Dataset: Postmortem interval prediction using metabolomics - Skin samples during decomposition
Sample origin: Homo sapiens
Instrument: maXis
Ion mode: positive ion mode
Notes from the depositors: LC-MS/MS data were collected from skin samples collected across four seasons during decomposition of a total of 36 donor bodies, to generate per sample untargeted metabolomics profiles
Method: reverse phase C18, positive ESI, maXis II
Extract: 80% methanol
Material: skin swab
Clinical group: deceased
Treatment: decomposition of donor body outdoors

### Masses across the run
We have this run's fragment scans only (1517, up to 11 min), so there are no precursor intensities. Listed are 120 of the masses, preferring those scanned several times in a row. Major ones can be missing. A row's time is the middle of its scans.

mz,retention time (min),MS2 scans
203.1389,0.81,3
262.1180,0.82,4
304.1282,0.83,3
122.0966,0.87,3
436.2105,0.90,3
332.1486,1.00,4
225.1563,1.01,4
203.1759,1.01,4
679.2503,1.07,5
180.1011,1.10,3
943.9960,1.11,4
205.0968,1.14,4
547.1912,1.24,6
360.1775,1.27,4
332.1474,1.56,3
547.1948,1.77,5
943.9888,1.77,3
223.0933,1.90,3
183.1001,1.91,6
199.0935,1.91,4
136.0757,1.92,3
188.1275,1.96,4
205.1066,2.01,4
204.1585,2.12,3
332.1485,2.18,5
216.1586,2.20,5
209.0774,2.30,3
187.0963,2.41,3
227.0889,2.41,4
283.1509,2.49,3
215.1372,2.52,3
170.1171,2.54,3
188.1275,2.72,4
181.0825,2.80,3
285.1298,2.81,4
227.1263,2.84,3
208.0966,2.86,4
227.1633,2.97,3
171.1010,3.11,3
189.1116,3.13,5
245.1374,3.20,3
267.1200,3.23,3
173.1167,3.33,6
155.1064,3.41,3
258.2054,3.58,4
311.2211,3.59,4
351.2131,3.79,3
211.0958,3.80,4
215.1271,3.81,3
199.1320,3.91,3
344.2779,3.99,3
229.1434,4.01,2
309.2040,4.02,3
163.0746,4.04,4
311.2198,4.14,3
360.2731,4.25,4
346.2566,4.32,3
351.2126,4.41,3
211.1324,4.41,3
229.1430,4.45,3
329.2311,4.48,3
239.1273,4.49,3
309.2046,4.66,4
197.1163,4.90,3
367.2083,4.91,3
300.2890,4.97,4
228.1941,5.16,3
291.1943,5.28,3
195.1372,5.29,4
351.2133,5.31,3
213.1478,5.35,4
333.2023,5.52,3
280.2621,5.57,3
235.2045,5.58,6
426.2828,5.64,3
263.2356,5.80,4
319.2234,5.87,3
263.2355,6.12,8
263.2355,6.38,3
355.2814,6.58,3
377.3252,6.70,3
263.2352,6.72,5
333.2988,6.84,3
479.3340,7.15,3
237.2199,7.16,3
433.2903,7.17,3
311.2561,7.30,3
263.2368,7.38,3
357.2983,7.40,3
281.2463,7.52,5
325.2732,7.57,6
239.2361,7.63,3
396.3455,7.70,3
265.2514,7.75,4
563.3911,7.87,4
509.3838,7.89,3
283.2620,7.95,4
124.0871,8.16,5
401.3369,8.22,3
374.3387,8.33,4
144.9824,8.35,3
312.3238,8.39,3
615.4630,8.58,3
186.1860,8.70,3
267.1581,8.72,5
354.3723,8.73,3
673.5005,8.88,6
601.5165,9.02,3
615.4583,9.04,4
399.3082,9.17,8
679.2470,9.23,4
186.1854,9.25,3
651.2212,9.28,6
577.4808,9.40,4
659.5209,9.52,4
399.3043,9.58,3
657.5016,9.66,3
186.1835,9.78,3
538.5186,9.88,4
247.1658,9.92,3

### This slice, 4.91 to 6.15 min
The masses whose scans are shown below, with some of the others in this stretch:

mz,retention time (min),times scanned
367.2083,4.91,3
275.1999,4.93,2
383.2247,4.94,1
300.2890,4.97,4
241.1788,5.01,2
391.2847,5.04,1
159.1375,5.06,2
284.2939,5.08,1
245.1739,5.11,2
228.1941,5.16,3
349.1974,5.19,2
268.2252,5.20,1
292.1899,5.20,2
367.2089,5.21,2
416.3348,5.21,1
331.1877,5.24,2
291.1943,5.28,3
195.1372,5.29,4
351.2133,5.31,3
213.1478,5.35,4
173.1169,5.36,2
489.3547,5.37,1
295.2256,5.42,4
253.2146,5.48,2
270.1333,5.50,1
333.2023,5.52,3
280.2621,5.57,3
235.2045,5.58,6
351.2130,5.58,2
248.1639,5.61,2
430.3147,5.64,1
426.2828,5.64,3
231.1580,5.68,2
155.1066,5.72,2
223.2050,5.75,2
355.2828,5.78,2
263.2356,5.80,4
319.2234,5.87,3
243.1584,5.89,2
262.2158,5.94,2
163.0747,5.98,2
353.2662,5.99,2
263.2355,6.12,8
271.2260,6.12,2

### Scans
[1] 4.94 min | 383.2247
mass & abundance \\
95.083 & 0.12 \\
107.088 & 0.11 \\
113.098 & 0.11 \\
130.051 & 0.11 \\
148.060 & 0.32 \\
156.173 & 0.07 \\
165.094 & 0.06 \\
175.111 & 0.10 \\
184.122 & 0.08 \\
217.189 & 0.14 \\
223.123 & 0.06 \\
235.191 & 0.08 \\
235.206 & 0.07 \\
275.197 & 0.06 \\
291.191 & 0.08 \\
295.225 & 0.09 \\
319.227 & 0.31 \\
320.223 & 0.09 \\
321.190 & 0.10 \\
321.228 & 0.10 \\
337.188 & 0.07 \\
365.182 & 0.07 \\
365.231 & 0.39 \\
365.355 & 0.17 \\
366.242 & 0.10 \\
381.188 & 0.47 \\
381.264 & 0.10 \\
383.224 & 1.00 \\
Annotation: By mass alone: 156.173 C10H22N+, 113.098 C7H13O+.

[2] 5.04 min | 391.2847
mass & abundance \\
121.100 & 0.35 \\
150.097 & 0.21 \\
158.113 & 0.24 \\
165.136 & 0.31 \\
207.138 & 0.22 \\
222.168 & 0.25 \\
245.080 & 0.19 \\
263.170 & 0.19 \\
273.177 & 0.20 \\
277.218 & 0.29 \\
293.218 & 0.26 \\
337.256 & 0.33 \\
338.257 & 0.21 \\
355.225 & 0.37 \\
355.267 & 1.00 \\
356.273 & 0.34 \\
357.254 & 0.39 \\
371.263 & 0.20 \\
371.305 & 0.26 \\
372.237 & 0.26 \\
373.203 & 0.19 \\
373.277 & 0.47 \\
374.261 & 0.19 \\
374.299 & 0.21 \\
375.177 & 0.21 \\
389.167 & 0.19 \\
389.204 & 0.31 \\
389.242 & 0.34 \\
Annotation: Best ion formula, uncertain: C24H39O4+. Some main peaks are unassigned, so the spectrum may be mixed.

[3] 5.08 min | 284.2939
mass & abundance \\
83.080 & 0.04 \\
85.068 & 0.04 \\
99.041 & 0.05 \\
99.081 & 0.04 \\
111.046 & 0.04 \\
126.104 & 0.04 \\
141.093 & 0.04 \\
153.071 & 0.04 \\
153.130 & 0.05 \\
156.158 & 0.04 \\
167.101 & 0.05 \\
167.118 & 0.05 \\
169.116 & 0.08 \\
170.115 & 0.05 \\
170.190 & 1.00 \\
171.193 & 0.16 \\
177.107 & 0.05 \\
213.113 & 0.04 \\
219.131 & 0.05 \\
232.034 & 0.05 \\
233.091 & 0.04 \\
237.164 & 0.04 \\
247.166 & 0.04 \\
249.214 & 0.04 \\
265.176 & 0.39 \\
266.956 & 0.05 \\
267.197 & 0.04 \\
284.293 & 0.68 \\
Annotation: Best ion formula, uncertain: C18H38NO+. Confidence 0.85.
Peak formulas, by exact mass:
  284.293 = C18H38NO+ (precursor)
  170.190 = C11H24N+ loss of C7H14O
  99.081 = C6H11O+ loss of C12H27N

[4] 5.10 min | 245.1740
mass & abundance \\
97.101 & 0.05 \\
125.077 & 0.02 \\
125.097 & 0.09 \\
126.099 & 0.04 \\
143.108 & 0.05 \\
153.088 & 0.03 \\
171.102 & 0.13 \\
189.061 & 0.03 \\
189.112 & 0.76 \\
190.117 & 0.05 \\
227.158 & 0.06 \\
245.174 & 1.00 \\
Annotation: Likely formula C13H24O4 ([M+H]+, ion C13H25O4+). Confidence 0.92.
Peak formulas, by exact mass:
  245.174 = C13H25O4+ (precursor)
  189.112 = C9H17O4+ loss of C4H8
  171.102 = C9H15O3+ loss of C4H10O
  143.108 = C8H15O2+ loss of C5H10O2
  125.097 = C8H13O+ loss of C5H12O3
  97.101 = C7H13+ loss of C6H12O4

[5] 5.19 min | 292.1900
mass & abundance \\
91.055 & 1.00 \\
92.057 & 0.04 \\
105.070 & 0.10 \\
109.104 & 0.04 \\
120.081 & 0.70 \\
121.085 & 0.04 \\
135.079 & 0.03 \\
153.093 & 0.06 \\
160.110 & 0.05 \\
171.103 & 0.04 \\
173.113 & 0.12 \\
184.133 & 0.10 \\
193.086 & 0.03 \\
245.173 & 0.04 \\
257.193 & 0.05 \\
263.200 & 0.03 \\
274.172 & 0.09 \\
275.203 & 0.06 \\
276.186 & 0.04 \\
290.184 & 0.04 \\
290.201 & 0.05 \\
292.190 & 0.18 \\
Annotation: Likely formula C17H25NO3 ([M+H]+, ion C17H26NO3+). Confidence 0.84.
Peak formulas, by exact mass:
  184.133 = C10H18NO2+ loss of C7H8O
  153.093 = C9H13O2+ loss of C8H13NO
  120.081 = C8H10N+ loss of C9H16O3
  105.070 = C8H9+ loss of C9H17NO3
  91.055 = C7H7+

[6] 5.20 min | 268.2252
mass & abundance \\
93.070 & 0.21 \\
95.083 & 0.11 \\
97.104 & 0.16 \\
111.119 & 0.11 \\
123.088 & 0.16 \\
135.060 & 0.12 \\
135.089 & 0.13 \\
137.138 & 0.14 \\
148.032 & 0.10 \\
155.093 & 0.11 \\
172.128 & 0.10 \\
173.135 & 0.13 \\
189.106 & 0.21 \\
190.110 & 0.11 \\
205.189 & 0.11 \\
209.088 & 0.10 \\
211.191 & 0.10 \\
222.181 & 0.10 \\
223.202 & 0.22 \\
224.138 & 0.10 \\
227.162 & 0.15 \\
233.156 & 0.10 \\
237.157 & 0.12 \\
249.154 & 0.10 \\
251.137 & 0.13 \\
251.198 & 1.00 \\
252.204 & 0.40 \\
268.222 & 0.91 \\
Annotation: Mass differences fit NH3 to 251.198. By mass alone: 93.070 C7H9+.

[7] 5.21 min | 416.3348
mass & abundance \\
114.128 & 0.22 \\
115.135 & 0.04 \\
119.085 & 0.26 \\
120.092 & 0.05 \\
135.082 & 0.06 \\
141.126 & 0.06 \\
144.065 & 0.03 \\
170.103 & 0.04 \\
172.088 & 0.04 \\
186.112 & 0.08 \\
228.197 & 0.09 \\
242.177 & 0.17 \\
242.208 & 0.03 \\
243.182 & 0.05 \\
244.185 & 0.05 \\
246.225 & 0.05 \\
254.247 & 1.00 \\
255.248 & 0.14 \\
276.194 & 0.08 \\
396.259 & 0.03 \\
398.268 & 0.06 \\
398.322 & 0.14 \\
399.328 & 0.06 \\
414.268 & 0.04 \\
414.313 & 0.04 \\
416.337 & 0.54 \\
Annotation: Best formula C23H45NO5 as [M+H]+; not identified further.
Peak formulas, by exact mass:
  416.337 = C23H46NO5+ (precursor)
  398.322 = C23H44NO4+ loss of H2O
  254.247 = C16H32NO+ loss of C7H14O4
  242.177 = C13H24NO3+ loss of C10H22O2
  228.197 = C13H26NO2+ loss of C10H20O3
  186.112 = C9H16NO3+
  141.126 = C9H17O+
  135.082 = C9H11O+
  119.085 = C9H11+
  114.128 = C7H16N+

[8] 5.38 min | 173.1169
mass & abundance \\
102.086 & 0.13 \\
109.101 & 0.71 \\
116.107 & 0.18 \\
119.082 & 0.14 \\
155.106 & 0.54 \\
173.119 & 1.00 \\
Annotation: Likely formula C9H16O3 ([M+H]+, ion C9H17O3+). Confidence 0.92.
Peak formulas, by exact mass:
  173.119 = C9H17O3+ (precursor)
  155.106 = C9H15O2+ loss of H2O
  109.101 = C8H13+ loss of CH2O2 + H2O
Chance of each structure for C9H16O3 [M+H]+:
  Hexacyclonate, O=C(O)CC1(CO)CCCCC1: 25%
  something else: 75%

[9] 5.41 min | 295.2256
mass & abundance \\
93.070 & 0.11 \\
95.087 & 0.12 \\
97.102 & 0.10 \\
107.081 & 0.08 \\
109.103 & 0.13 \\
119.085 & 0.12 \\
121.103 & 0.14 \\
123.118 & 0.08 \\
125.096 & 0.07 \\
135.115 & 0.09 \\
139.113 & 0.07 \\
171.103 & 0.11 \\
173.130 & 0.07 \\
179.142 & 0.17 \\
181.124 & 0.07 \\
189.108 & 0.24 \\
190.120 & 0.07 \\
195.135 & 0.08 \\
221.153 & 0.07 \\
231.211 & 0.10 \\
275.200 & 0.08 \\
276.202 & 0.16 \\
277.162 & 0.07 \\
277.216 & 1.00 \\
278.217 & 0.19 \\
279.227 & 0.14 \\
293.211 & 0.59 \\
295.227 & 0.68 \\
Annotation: Composition C18H31O3+; not identified further. Confidence 1.00.
Peak formulas, by exact mass:
  295.227 = C18H31O3+ (precursor)
  277.216 = C18H29O2+ loss of H2O
  231.211 = C17H27+ loss of CH2O2 + H2O
  221.153 = C14H21O2+ loss of C4H10O
  181.124 = C11H17O2+ loss of C7H14O
  179.142 = C12H19O+ loss of C6H12O2
  171.103 = C9H15O3+ loss of C9H16
  139.113 = C9H15O+ loss of C9H16O2
  135.115 = C10H15+ loss of C8H16O3
  125.096 = C8H13O+ loss of C10H18O2
  123.118 = C9H15+ loss of C9H16O3
  119.085 = C9H11+ loss of C9H20O3
  109.103 = C8H13+ loss of C10H18O3
  97.102 = C7H13+ loss of C11H18O3
  95.087 = C7H11+
  93.070 = C7H9+

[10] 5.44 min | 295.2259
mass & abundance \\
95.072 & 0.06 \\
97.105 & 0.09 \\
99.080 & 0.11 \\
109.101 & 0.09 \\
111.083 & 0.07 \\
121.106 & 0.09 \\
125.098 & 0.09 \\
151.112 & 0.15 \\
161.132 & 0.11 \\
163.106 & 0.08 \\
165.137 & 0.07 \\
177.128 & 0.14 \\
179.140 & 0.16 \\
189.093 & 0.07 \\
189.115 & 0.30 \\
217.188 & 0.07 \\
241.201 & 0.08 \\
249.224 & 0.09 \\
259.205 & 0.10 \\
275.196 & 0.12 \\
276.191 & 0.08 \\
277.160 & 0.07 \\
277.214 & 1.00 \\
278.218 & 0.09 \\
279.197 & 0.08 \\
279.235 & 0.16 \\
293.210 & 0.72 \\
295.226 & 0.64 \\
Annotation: Composition C18H31O3+; not identified further. Confidence 1.00. Likely class: Fatty Acyls.
Peak formulas, by exact mass:
  295.226 = C18H31O3+ (precursor)
  279.197 = C17H27O3+ loss of CH4
  277.214 = C18H29O2+ loss of H2O
  259.205 = C18H27O+ loss of 2 H2O
  249.224 = C17H29O+ loss of CH2O2
  177.128 = C12H17O+ loss of C6H14O2
  161.132 = C12H17+ loss of C6H14O3
  151.112 = C10H15O+ loss of C8H16O2
  125.098 = C8H13O+ loss of C10H18O2
  109.101 = C8H13+ loss of C10H18O3
  99.080 = C6H11O+ loss of C12H20O2

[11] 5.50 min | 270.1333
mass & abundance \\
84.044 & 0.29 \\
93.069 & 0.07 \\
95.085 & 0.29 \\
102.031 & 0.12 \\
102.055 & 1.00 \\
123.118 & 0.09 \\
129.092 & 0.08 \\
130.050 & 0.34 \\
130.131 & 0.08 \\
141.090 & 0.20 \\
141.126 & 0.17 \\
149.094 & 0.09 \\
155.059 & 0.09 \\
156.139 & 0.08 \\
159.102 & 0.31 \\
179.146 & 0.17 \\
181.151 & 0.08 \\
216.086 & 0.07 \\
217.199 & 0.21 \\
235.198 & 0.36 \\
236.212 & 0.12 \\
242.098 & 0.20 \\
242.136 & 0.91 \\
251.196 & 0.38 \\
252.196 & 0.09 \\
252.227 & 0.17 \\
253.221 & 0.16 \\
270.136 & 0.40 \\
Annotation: Mass differences fit C5H7NO3 to 141.090. By mass alone: 123.118 C9H15+, 102.055 C4H8NO2+.

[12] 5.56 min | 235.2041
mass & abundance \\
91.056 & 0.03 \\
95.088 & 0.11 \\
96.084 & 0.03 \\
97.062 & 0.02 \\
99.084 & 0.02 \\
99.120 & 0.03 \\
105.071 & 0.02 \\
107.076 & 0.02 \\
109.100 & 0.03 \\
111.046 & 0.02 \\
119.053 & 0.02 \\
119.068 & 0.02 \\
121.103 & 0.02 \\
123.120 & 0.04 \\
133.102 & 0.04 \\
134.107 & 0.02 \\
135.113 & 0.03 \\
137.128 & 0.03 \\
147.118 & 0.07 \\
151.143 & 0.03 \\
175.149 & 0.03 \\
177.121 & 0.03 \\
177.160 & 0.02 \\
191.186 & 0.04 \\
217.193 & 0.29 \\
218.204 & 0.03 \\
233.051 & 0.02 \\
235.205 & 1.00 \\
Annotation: Composition C16H27O+; not identified further. Confidence 0.91.
Peak formulas, by exact mass:
  235.205 = C16H27O+ (precursor)
  217.193 = C16H25+ loss of H2O
  175.149 = C13H19+ loss of C3H8O
  147.118 = C11H15+ loss of C5H12O
  133.102 = C10H13+ loss of C6H14O
  109.100 = C8H13+ loss of C8H14O
  105.071 = C8H9+ loss of C8H18O
  91.056 = C7H7+ loss of C9H20O

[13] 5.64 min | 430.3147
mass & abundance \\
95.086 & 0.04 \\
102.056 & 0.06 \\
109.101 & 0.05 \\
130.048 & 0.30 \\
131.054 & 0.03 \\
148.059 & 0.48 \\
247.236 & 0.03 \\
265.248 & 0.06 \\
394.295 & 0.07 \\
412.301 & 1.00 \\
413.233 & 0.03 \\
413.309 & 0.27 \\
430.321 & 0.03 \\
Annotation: Likely formula C23H43NO6 ([M+H]+, ion C23H44NO6+). Confidence 0.97. Likely class: Carboxylic acids and derivatives.
Peak formulas, by exact mass:
  430.321 = C23H44NO6+ (precursor)
  412.301 = C23H42NO5+ loss of H2O
  394.295 = C23H40NO4+ loss of 2 H2O
  148.059 = C5H10NO4+
  130.048 = C5H8NO3+
  109.101 = C8H13+
  102.056 = C4H8NO2+
  95.086 = C7H11+

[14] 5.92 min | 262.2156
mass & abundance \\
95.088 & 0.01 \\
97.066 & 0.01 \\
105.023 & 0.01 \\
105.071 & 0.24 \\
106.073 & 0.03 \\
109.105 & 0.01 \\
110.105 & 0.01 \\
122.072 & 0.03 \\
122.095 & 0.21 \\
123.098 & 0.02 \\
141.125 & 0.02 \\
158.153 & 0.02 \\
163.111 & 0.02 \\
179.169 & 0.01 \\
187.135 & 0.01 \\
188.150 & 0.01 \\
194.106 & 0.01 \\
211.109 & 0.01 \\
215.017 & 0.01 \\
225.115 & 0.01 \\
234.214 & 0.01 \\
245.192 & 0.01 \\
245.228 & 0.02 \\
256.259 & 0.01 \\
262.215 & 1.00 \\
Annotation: Best ion formula, uncertain: C17H28NO+. A better scan would help confirm this. Confidence 0.72.
Peak formulas, by exact mass:
  262.215 = C17H28NO+ (precursor)
  245.192 = C17H25O+ loss of NH3
  163.111 = C11H15O+ loss of C6H13N
  158.153 = C9H20NO+ loss of C8H8
  122.095 = C8H12N+ loss of C9H16O
  105.071 = C8H9+ loss of C9H19NO
  97.066 = C6H9O+ loss of C11H19N
Chance of each structure for C17H27NO [M+H]+:
  N-(2-phenylethyl)nonanamide, CCCCCCCCC(=O)NCCc1ccccc1 (in silico): 13%
  something else: 87%

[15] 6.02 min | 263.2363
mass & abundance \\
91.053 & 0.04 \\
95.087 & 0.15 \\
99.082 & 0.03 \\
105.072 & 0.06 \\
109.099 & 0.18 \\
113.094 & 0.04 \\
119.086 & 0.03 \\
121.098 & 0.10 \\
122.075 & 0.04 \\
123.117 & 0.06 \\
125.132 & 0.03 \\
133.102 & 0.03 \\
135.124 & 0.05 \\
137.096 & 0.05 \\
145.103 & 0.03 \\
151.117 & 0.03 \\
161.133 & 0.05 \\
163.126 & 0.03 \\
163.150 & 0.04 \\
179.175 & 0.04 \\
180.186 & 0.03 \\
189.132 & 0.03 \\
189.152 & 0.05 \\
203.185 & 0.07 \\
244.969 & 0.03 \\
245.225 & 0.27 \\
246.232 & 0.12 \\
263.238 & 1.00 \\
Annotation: Composition C18H31O+; not identified further. Confidence 0.99.
Peak formulas, by exact mass:
  263.238 = C18H31O+ (precursor)
  245.225 = C18H29+ loss of H2O
  163.150 = C12H19+ loss of C6H12O
  161.133 = C12H17+ loss of C6H14O
  137.096 = C9H13O+ loss of C9H18
  133.102 = C10H13+ loss of C8H18O
  125.132 = C9H17+ loss of C9H14O
  123.117 = C9H15+ loss of C9H16O
  119.086 = C9H11+ loss of C9H20O
  113.094 = C7H13O+ loss of C11H18
  99.082 = C6H11O+ loss of C12H20
  95.087 = C7H11+ loss of C11H20O
  91.053 = C7H7+ loss of C11H24O

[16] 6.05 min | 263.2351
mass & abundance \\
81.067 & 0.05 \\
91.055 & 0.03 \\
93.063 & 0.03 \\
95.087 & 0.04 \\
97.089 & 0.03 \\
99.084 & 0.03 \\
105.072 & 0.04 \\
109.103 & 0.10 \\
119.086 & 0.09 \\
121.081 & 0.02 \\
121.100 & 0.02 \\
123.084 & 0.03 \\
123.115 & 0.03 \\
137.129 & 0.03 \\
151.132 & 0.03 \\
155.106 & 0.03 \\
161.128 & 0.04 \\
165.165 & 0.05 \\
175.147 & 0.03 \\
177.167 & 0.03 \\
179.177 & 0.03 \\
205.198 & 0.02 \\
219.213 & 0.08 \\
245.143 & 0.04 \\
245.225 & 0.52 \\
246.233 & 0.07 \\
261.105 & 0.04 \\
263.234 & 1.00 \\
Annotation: Composition C18H31O+; not identified further. Confidence 0.97.
Peak formulas, by exact mass:
  263.234 = C18H31O+ (precursor)
  245.225 = C18H29+ loss of H2O
  219.213 = C16H27+ loss of C2H4O
  175.147 = C13H19+ loss of C5H12O
  165.165 = C12H21+ loss of C6H10O
  123.115 = C9H15+ loss of C9H16O
  121.100 = C9H13+ loss of C9H18O
  119.086 = C9H11+ loss of C9H20O
  109.103 = C8H13+ loss of C10H18O
  95.087 = C7H11+ loss of C11H20O
  91.055 = C7H7+ loss of C11H24O

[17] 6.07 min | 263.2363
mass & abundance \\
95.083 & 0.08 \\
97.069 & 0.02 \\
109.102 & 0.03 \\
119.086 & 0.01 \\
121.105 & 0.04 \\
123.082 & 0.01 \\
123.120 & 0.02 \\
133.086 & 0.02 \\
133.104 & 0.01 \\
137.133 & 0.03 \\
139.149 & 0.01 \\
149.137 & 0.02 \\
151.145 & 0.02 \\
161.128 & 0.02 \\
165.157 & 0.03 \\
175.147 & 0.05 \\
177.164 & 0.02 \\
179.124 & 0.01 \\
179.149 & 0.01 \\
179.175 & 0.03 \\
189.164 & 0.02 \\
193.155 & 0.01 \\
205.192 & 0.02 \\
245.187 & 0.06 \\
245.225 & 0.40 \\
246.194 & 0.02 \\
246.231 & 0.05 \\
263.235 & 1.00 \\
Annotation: Composition C18H31O+; not identified further. Confidence 0.99.
Peak formulas, by exact mass:
  263.235 = C18H31O+ (precursor)
  245.225 = C18H29+ loss of H2O
  189.164 = C14H21+ loss of C4H10O
  177.164 = C13H21+ loss of C5H10O
  175.147 = C13H19+ loss of C5H12O
  137.133 = C10H17+ loss of C8H14O
  109.102 = C8H13+ loss of C10H18O

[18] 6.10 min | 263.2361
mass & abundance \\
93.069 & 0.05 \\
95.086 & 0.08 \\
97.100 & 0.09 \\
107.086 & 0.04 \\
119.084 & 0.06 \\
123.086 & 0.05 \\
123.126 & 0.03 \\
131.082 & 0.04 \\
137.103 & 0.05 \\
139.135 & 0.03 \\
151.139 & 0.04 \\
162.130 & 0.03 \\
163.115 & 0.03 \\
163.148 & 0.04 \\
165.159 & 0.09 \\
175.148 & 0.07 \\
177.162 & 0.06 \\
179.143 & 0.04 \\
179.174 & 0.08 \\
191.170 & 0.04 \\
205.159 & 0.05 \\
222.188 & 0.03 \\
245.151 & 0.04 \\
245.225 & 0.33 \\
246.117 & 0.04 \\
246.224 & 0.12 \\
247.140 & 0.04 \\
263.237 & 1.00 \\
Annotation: Composition C18H31O+; not identified further. Confidence 0.96.
Peak formulas, by exact mass:
  263.237 = C18H31O+ (precursor)
  245.225 = C18H29+ loss of H2O
  205.159 = C14H21O+ loss of C4H10
  179.143 = C12H19O+ loss of C6H12
  177.162 = C13H21+ loss of C5H10O
  175.148 = C13H19+ loss of C5H12O
  163.148 = C12H19+ loss of C6H12O
  119.084 = C9H11+ loss of C9H20O
  107.086 = C8H11+ loss of C10H20O
  97.100 = C7H13+ loss of C11H18O
  95.086 = C7H11+ loss of C11H20O
  93.069 = C7H9+ loss of C11H22O

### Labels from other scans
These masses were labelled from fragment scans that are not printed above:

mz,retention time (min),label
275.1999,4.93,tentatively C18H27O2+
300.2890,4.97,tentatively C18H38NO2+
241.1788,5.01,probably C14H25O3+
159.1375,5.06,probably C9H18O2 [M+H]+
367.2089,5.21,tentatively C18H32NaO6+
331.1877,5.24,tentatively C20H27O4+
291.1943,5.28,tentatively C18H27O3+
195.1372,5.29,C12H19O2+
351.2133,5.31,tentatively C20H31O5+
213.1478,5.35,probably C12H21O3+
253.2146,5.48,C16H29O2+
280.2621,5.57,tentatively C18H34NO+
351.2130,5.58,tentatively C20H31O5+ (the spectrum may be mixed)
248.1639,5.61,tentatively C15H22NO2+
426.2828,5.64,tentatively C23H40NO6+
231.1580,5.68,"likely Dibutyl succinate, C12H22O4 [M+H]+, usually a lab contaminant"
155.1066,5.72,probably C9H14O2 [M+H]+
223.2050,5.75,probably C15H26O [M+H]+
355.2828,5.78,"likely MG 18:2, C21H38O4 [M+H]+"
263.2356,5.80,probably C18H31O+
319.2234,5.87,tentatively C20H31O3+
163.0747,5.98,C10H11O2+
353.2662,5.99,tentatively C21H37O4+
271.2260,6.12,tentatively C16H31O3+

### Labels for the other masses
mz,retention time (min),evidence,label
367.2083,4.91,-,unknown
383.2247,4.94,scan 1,unknown
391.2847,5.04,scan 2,tentatively C24H39O4+ (the spectrum may be mixed)
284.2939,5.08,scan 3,tentatively C18H38NO+
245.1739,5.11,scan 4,probably C13H24O4 [M+H]+
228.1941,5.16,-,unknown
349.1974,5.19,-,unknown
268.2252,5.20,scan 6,unknown
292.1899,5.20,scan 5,probably C17H25NO3 [M+H]+
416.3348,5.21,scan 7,probably C23H45NO5 [M+H]+
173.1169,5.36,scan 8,probably C9H16O3 [M+H]+
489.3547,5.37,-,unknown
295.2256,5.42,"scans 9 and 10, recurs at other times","C18H31O3+ (perhaps background, or a peak's tail)"
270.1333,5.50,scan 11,unknown
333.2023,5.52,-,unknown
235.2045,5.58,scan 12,C16H27O+
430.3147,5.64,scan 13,probably C23H43NO6 [M+H]+
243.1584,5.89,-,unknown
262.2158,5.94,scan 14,tentatively C17H28NO+
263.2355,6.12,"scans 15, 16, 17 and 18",C18H31O+